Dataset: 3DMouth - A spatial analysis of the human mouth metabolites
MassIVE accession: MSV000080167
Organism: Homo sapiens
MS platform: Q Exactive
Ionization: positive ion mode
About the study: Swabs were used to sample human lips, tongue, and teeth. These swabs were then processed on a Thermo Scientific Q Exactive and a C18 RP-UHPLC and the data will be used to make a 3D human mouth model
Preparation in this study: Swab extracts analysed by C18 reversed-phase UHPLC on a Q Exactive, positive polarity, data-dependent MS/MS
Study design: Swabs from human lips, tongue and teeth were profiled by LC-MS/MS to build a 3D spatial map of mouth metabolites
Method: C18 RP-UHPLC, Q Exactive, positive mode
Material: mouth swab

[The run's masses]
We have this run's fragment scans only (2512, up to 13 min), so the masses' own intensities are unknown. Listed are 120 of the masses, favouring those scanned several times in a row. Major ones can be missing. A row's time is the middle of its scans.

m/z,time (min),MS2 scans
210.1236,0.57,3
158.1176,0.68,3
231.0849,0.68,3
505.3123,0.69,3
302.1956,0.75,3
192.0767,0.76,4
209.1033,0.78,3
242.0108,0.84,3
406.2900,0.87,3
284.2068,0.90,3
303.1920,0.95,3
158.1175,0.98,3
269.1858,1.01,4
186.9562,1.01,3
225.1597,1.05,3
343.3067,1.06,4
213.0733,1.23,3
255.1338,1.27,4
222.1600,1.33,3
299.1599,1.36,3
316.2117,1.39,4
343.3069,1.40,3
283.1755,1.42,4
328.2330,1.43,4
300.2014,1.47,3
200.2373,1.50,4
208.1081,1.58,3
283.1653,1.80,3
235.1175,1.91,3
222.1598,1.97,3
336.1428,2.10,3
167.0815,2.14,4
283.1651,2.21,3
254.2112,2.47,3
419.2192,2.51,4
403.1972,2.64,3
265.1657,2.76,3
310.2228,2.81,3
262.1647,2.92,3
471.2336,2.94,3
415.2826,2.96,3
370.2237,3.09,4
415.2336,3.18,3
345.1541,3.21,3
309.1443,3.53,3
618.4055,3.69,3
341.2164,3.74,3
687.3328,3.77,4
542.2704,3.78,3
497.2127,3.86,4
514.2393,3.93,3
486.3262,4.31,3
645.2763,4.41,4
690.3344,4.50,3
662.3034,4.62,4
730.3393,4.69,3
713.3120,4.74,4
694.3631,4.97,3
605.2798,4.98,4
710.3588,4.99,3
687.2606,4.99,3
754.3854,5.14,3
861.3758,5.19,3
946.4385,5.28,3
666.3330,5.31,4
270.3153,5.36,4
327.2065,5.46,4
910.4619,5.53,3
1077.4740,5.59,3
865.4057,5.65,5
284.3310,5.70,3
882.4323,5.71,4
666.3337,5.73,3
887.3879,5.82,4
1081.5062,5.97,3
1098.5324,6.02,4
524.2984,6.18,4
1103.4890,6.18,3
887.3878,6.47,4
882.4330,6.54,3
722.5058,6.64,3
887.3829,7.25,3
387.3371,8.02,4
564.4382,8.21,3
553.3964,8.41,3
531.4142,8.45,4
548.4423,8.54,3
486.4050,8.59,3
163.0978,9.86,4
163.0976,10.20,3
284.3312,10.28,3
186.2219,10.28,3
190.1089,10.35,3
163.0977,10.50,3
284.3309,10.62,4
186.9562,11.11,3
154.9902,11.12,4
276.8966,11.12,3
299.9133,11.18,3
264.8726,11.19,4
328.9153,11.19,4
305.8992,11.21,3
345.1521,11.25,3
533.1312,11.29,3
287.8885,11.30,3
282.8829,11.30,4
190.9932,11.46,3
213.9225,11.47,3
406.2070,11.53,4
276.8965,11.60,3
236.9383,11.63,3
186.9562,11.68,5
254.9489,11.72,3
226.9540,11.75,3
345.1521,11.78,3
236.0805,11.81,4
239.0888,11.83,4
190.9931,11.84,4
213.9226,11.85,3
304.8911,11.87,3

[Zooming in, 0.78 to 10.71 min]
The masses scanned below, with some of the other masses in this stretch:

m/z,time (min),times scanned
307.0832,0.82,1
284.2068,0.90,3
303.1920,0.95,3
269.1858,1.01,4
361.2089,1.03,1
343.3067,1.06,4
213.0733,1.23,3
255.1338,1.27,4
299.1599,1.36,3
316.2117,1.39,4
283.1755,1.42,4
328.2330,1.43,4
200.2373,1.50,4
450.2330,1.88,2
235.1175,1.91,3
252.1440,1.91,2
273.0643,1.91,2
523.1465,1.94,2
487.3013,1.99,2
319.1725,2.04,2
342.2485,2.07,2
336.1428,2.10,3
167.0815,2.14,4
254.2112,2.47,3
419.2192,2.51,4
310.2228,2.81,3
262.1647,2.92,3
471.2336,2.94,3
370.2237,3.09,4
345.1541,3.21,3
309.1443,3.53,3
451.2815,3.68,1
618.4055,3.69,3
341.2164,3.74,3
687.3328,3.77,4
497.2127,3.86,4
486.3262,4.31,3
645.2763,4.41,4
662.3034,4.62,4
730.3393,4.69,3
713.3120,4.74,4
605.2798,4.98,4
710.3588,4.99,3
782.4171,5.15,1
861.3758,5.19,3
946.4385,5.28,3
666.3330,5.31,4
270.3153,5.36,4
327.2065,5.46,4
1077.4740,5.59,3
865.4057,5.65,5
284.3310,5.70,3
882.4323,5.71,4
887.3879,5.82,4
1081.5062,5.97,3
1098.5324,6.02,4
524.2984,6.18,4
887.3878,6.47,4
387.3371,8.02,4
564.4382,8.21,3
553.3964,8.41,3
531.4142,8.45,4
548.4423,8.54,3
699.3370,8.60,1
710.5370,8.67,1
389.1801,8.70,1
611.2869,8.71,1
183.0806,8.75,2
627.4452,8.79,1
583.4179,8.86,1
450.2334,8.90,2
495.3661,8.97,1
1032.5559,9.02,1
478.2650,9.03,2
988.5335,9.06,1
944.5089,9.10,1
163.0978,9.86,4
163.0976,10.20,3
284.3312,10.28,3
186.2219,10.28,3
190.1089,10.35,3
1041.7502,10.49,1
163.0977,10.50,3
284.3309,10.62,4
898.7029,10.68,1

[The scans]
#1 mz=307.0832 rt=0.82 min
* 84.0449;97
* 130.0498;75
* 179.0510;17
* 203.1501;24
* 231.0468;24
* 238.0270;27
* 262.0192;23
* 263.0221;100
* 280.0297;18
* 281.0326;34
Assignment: Small ions: 84.0449 C4H6NO+. Often a marker: 84.0449 (glutamate or glutamine fragment); isomers are possible.

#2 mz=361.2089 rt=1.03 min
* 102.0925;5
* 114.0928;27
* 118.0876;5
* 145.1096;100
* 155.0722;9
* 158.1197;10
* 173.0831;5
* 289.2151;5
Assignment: Ion formula probably C17H30NO7+. The selected precursor is its M+1 isotope peak. Confidence 0.68.

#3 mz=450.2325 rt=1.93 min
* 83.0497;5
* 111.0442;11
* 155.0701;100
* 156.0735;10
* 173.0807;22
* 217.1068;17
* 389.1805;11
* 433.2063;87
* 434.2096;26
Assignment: Likely 1,4,7,14,17,20-hexaoxacyclohexacosane-8,13,21,26-tetrone, O=C1CCCCC(=O)OCCOCCOC(=O)CCCCC(=O)OCCOCCO1 (C20H32O10, [M+NH4]+). Confidence 0.74.
Structure candidates for C20H32O10 [M+NH4]+, most likely first:
1,4,7,14,17,20-hexaoxacyclohexacosane-8,13,21,26-tetrone, O=C1CCCCC(=O)OCCOCCOC(=O)CCCCC(=O)OCCOCCO1 0.74
not listed 0.26
Peak assignments:
433.2063 C20H33O10+
389.1805 C18H29O9+
217.1068 C10H17O5+
111.0442 C6H7O2+
83.0497 C5H7O+

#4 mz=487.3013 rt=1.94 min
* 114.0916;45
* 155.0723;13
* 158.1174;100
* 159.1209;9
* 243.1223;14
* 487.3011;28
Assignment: Tentative formulas, best first: C24H43N2O8+ 0.39.

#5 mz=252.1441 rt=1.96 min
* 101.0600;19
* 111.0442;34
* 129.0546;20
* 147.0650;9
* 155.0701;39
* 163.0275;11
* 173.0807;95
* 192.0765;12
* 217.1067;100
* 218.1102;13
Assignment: Tentatively 6-[2-(2-hydroxyethoxy)ethoxy]-6-oxohexanoic acid, O=C(O)CCCCC(=O)OCCOCCO or a related isomer (C10H18O6, [M+NH4]+). Confidence 0.52.
Structure candidates for C10H18O6 [M+NH4]+, most likely first:
6-[2-(2-hydroxyethoxy)ethoxy]-6-oxohexanoic acid, O=C(O)CCCCC(=O)OCCOCCO 0.41
bis(2-hydroxyethyl) hexanedioate, O=C(CCCCC(=O)OCCO)OCCO 0.22
bis(2-hydroxyethyl) 3-methylpentanedioate, CC(CC(=O)OCCO)CC(=O)OCCO 0.04
not listed 0.33
Peak assignments:
217.1067 C10H17O5+
147.0650 C6H11O4+
129.0546 C6H9O3+
111.0442 C6H7O2+
101.0600 C5H9O2+

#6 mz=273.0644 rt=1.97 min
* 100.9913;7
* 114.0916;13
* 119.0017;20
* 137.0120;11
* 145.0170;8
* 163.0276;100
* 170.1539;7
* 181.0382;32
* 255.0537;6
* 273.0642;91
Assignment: Tentative formulas, best first: C9H13N4O4S+ 0.10.

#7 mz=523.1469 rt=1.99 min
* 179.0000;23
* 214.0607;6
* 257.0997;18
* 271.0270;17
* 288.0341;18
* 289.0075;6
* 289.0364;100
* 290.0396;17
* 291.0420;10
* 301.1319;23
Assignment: Tentative formulas, best first: C23H28N2O10P+ 0.12.

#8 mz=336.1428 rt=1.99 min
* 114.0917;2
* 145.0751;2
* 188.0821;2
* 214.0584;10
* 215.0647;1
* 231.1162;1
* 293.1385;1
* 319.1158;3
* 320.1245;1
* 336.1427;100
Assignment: C16H19N5NaO2+; most likely C16H19N5O2 as [M+Na]+. No structure assigned. Confidence 0.88.
Peak assignments:
336.1427 C16H19N5NaO2+ (precursor)
319.1158 C16H16N4NaO2+
293.1385 C15H18N4NaO+
214.0584 C9H9N3NaO2+
188.0821 C10H10N3O+
114.0917 C6H12NO+

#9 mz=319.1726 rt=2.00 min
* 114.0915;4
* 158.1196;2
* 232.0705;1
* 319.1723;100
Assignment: The ion is C13H28NaO7+. Another ion of the same compound would help confirm this.

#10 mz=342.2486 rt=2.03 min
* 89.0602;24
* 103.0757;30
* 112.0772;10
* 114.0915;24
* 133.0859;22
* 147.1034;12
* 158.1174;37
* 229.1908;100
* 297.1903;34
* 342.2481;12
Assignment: Ion formula probably C15H36NO7+. A better scan would help confirm this. Confidence 0.70.
Peak assignments:
342.2481 C15H36NO7+ (precursor)
297.1903 C13H29O7+
158.1174 C8H16NO2+
147.1034 C7H15O3+
133.0859 C6H13O3+
103.0757 C5H11O2+
89.0602 C4H9O2+

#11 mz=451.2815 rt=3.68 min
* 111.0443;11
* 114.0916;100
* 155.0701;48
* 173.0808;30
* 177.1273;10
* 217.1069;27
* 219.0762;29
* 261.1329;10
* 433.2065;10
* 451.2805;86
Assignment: C24H39N2O6+; most likely C24H38N2O6 as [M+H]+. No structure assigned. Confidence 0.87.
Peak assignments:
451.2805 C24H39N2O6+ (precursor)
261.1329 C12H21O6+
219.0762 C11H11N2O3+
217.1069 C10H17O5+
177.1273 C12H17O+
114.0916 C6H12NO+
111.0443 C6H7O2+

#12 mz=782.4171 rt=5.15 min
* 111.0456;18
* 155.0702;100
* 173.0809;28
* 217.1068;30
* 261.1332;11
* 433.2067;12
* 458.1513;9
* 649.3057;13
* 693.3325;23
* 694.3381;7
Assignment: Small ions: 111.0456 C6H7O2+.

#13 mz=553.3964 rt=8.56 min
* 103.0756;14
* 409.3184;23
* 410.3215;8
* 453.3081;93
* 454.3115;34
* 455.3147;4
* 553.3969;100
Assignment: C32H54N2NaO4+; most likely C32H54N2O4 as [M+Na]+. No structure assigned. Another ion of the same compound would help confirm this. Confidence 0.83.
Peak assignments:
553.3969 C32H54N2NaO4+ (precursor)
453.3081 C26H42N2NaO3+
409.3184 C25H42N2NaO+
103.0756 C5H11O2+

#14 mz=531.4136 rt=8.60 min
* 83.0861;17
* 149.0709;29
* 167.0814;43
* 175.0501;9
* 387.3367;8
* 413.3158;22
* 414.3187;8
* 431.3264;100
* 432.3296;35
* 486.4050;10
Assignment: Comes out with scan 13, and together they fit one molecule, C32H54N2O4, as [M+Na]+ there and [M+H]+ here. So this ion is probably C32H55N2O4+.
Peak assignments:
431.3264 C26H43N2O3+
413.3158 C26H41N2O2+
387.3367 C25H43N2O+
175.0501 C9H7N2O2+
167.0814 C8H11N2O2+
149.0709 C8H9N2O+
83.0861 C6H11+

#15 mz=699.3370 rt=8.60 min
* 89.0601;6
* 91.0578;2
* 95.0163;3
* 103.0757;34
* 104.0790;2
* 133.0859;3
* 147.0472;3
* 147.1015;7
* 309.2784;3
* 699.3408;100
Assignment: Small ions: 89.0601 C4H9O2+. Often a marker: 89.0601 (polyethylene glycol unit); isomers are possible.

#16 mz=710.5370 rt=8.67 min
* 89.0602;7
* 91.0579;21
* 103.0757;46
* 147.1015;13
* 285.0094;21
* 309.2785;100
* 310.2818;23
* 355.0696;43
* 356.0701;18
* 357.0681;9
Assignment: Ion formula probably C37H76NO11+. Confidence 0.74.
Structure candidates for C37H72O11 [M+NH4]+, most likely first:
CCCCCCCCC=CCCCCCCCC(=O)OCCOCCOCCOCCOCCOCCOCCOCCOCCOC (in silico) 0.13
not listed 0.87
Peak assignments:
309.2785 C20H37O2+
147.1015 C7H15O3+
103.0757 C5H11O2+

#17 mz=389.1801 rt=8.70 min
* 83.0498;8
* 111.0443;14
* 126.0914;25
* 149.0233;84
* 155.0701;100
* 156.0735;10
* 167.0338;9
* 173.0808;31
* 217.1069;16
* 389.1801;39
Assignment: [M+H]+ of C18H28O9; best candidate, uncertain: 1,4,7,14,17-pentaoxacyclotricosane-8,13,18,23-tetrone, O=C1CCCCC(=O)OCCOC(=O)CCCCC(=O)OCCOCCO1. Confidence 0.64.
Structure candidates for C18H28O9 [M+H]+, most likely first:
1,4,7,14,17-pentaoxacyclotricosane-8,13,18,23-tetrone, O=C1CCCCC(=O)OCCOC(=O)CCCCC(=O)OCCOCCO1 0.64
not listed 0.36
Peak assignments:
389.1801 C18H29O9+ (precursor)
217.1069 C10H17O5+
167.0338 C8H7O4+
149.0233 C8H5O3+
111.0443 C6H7O2+
83.0498 C5H7O+

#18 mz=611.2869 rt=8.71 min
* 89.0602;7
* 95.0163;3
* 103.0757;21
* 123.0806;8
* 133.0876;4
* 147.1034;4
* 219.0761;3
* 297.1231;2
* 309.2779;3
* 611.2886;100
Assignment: Small ions: 89.0602 C4H9O2+. Often a marker: 89.0602 (polyethylene glycol unit); isomers are possible.

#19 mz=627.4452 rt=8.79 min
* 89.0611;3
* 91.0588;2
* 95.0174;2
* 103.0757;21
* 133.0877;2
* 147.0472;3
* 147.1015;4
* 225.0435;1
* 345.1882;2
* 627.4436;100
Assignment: Ion formula probably C33H64NaO9+. Confidence 0.75.
Structure candidates for C33H64O9 [M+Na]+, most likely first:
CCCCCCCCC=CCCCCCCCC(=O)OCCOCCOCCOCCOCCOCCOCCOC (in silico) 0.15
not listed 0.85
Peak assignments:
627.4436 C33H64NaO9+ (precursor)
345.1882 C15H30NaO7+
147.1015 C7H15O3+
103.0757 C5H11O2+

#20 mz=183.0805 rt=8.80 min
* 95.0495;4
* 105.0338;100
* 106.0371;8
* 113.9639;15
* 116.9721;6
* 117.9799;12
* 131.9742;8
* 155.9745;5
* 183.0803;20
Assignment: Likely Benzophenone, O=C(c1ccccc1)c1ccccc1 (C13H10O, [M+H]+). Confidence 0.78. Likely class: Benzene and substituted derivatives.
Structure candidates for C13H10O [M+H]+, most likely first:
Benzophenone, O=C(c1ccccc1)c1ccccc1 0.78
not listed 0.22
Peak assignments:
183.0803 C13H11O+ (precursor)
105.0338 C7H5O+ benzoyl
95.0495 C6H7O+

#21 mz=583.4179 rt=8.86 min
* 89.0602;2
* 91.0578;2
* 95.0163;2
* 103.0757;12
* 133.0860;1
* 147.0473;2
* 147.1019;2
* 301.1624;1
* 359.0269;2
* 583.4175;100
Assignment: C31H60NaO8+; most likely C31H60O8 as [M+Na]+. No structure assigned. Confidence 0.87.
Structure candidates for C31H60O8 [M+Na]+, most likely first:
CCCCCCCCC=CCCCCCCCC(=O)OCCOCCOCCOCCOCCOCCOC (in silico) 0.19
not listed 0.81
Peak assignments:
583.4175 C31H60NaO8+ (precursor)
147.1019 C7H15O3+
103.0757 C5H11O2+

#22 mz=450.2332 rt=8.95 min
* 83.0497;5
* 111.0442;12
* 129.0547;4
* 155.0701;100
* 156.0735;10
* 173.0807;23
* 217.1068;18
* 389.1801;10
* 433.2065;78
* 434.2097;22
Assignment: Likely 1,4,7,14,17,20-hexaoxacyclohexacosane-8,13,21,26-tetrone, O=C1CCCCC(=O)OCCOCCOC(=O)CCCCC(=O)OCCOCCO1 (C20H32O10, [M+NH4]+). Confidence 0.74. Likely class: Carboxylic acids and derivatives.
Structure candidates for C20H32O10 [M+NH4]+, most likely first:
1,4,7,14,17,20-hexaoxacyclohexacosane-8,13,21,26-tetrone, O=C1CCCCC(=O)OCCOCCOC(=O)CCCCC(=O)OCCOCCO1 0.74
not listed 0.26
Peak assignments:
433.2065 C20H33O10+
389.1801 C18H29O9+
217.1068 C10H17O5+
129.0547 C6H9O3+
111.0442 C6H7O2+
83.0497 C5H7O+

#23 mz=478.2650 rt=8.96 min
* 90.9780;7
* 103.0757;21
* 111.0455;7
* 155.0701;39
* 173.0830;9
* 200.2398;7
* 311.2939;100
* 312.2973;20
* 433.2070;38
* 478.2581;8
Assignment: Tentative formulas, best first: C22H40NO10+ 0.41. Precursor loses C2H7N to 433.2070. Small ions: 111.0455 C6H7O2+.

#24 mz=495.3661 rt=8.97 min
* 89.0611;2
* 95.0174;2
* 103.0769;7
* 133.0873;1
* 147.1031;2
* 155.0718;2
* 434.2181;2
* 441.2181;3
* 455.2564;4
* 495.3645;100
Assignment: Ion formula probably C27H52NaO6+. Another ion of the same compound would help confirm this.

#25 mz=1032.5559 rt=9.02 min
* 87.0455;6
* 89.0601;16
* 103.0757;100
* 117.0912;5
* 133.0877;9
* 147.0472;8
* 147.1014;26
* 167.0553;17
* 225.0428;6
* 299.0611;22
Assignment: Small ions: 89.0601 C4H9O2+, 87.0455 C4H7O2+. Often a marker: 89.0601 (polyethylene glycol unit); isomers are possible.

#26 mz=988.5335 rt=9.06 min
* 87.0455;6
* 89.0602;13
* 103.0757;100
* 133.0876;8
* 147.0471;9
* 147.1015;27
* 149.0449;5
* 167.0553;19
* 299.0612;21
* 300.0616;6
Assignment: Small ions: 89.0602 C4H9O2+, 87.0455 C4H7O2+.

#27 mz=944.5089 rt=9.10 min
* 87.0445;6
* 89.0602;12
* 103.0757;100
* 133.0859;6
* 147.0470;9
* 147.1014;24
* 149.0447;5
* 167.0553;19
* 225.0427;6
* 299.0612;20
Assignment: Small ions: 89.0602 C4H9O2+, 87.0445 C4H7O2+.

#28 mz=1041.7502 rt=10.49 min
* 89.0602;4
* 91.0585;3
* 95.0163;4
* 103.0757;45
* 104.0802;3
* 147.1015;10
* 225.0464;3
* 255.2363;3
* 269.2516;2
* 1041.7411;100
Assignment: Small ions: 89.0602 C4H9O2+.

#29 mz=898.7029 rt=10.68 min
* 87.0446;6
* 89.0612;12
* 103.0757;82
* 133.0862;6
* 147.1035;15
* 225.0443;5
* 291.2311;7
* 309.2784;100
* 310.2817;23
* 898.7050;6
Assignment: Small ions: 89.0612 C4H9O2+, 87.0446 C4H7O2+.

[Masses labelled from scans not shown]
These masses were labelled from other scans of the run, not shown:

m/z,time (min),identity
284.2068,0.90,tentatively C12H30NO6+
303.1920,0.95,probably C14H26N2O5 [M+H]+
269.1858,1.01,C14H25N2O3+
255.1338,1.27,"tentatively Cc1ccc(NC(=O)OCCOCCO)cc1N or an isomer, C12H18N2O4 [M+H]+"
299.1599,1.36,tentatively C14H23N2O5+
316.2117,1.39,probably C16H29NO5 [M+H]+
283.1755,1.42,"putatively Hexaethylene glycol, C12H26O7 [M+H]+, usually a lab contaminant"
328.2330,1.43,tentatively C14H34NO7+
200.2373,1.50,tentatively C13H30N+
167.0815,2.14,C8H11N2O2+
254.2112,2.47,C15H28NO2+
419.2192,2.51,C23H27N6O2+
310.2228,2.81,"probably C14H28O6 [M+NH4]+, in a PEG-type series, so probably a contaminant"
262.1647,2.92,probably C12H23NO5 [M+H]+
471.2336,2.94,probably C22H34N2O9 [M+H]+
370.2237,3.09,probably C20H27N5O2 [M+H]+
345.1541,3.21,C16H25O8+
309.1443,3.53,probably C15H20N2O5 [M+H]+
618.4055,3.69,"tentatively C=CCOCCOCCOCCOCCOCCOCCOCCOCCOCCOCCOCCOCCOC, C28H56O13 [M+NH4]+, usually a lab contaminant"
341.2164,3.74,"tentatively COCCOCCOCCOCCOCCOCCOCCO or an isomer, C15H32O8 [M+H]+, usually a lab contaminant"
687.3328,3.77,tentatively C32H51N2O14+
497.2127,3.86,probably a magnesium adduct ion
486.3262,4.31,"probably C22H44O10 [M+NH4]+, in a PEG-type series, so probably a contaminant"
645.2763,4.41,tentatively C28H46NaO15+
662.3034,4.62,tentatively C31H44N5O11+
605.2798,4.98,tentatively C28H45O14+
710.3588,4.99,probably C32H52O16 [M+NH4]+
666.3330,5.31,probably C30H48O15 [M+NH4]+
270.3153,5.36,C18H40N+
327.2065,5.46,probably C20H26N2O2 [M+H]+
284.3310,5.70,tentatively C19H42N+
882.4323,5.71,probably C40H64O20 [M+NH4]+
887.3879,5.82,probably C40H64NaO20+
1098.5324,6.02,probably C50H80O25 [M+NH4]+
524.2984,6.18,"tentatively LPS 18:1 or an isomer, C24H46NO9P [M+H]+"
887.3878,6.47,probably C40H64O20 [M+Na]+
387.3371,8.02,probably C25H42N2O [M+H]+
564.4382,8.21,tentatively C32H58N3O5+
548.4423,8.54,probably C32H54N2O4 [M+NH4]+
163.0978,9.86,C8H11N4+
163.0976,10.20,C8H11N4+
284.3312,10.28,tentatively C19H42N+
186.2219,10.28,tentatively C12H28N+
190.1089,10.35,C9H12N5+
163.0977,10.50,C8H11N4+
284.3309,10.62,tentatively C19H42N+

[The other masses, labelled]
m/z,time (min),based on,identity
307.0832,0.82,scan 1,unlabelled
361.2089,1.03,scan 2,perhaps an isotope peak of C17H30NO7+
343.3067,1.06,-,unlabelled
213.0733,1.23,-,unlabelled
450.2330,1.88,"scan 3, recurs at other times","likely 1,4,7,14,17,20-hexaoxacyclohexacosane-8,13,21,26-tetrone, C20H32O10 [M+NH4]+, usually a lab contaminant (perhaps background, or a peak's tail)"
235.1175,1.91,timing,"probably [M+H]+ of the molecule that gives 252.1440 (C10H18O6), usually a lab contaminant"
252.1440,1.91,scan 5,"tentatively 6-[2-(2-hydroxyethoxy)ethoxy]-6-oxohexanoic acid or an isomer, C10H18O6 [M+NH4]+, usually a lab contaminant"
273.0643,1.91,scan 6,unlabelled
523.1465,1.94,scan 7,unlabelled
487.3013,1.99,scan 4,unlabelled
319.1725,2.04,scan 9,probably C13H28NaO7+
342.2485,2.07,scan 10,"tentatively C15H36NO7+, in a PEG-type series, so probably a contaminant"
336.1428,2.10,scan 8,probably C16H19N5O2 [M+Na]+
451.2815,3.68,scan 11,probably C24H38N2O6 [M+H]+
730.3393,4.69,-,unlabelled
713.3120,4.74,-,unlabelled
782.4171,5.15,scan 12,unlabelled
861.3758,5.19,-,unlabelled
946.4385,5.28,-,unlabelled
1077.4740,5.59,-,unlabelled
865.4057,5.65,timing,probably [M+H]+ of the molecule that gives 882.4323 (C40H64O20)
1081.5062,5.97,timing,probably [M+H]+ of the molecule that gives 1098.5324 (C50H80O25)
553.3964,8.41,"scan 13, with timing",probably [M+Na]+ of the molecule that gives 531.4142 (C32H54N2O4)
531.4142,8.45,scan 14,probably C32H54N2O4 [M+H]+
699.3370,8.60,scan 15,unlabelled
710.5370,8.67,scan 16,tentatively C37H76NO11+
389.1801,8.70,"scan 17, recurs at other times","tentatively 1,4,7,14,17-pentaoxacyclotricosane-8,13,18,23-tetrone, C18H28O9 [M+H]+, usually a lab contaminant (perhaps background, or a peak's tail)"
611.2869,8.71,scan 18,unlabelled
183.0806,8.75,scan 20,"likely Benzophenone, C13H10O [M+H]+, usually a lab contaminant"
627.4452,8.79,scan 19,tentatively C33H64NaO9+
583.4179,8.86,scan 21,probably C31H60O8 [M+Na]+
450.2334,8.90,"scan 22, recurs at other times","likely 1,4,7,14,17,20-hexaoxacyclohexacosane-8,13,21,26-tetrone, C20H32O10 [M+NH4]+, usually a lab contaminant (perhaps background, or a peak's tail)"
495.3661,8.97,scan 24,tentatively C27H52NaO6+
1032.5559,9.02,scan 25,unlabelled
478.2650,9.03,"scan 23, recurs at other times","unlabelled (perhaps background, or a peak's tail)"
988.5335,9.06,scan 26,unlabelled
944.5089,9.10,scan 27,unlabelled
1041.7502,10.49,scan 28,unlabelled
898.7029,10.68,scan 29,unlabelled

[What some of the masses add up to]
- At 1.91 min, 2 masses probably come from one molecule, tentatively 6-[2-(2-hydroxyethoxy)ethoxy]-6-oxohexanoic acid or an isomer (C10H18O6), usually a lab contaminant: 252.1440 [M+NH4]+ and 235.1175 [M+H]+.
- At 5.71 min, 2 masses probably come from one molecule, C40H64O20: 882.4323 [M+NH4]+ and 865.4057 [M+H]+.
- At 6.02 min, 2 masses probably come from one molecule, C50H80O25: 1098.5324 [M+NH4]+ and 1081.5062 [M+H]+.
- At 8.45 min, 2 masses probably come from one molecule, C32H54N2O4: 531.4142 [M+H]+ and 553.3964 [M+Na]+.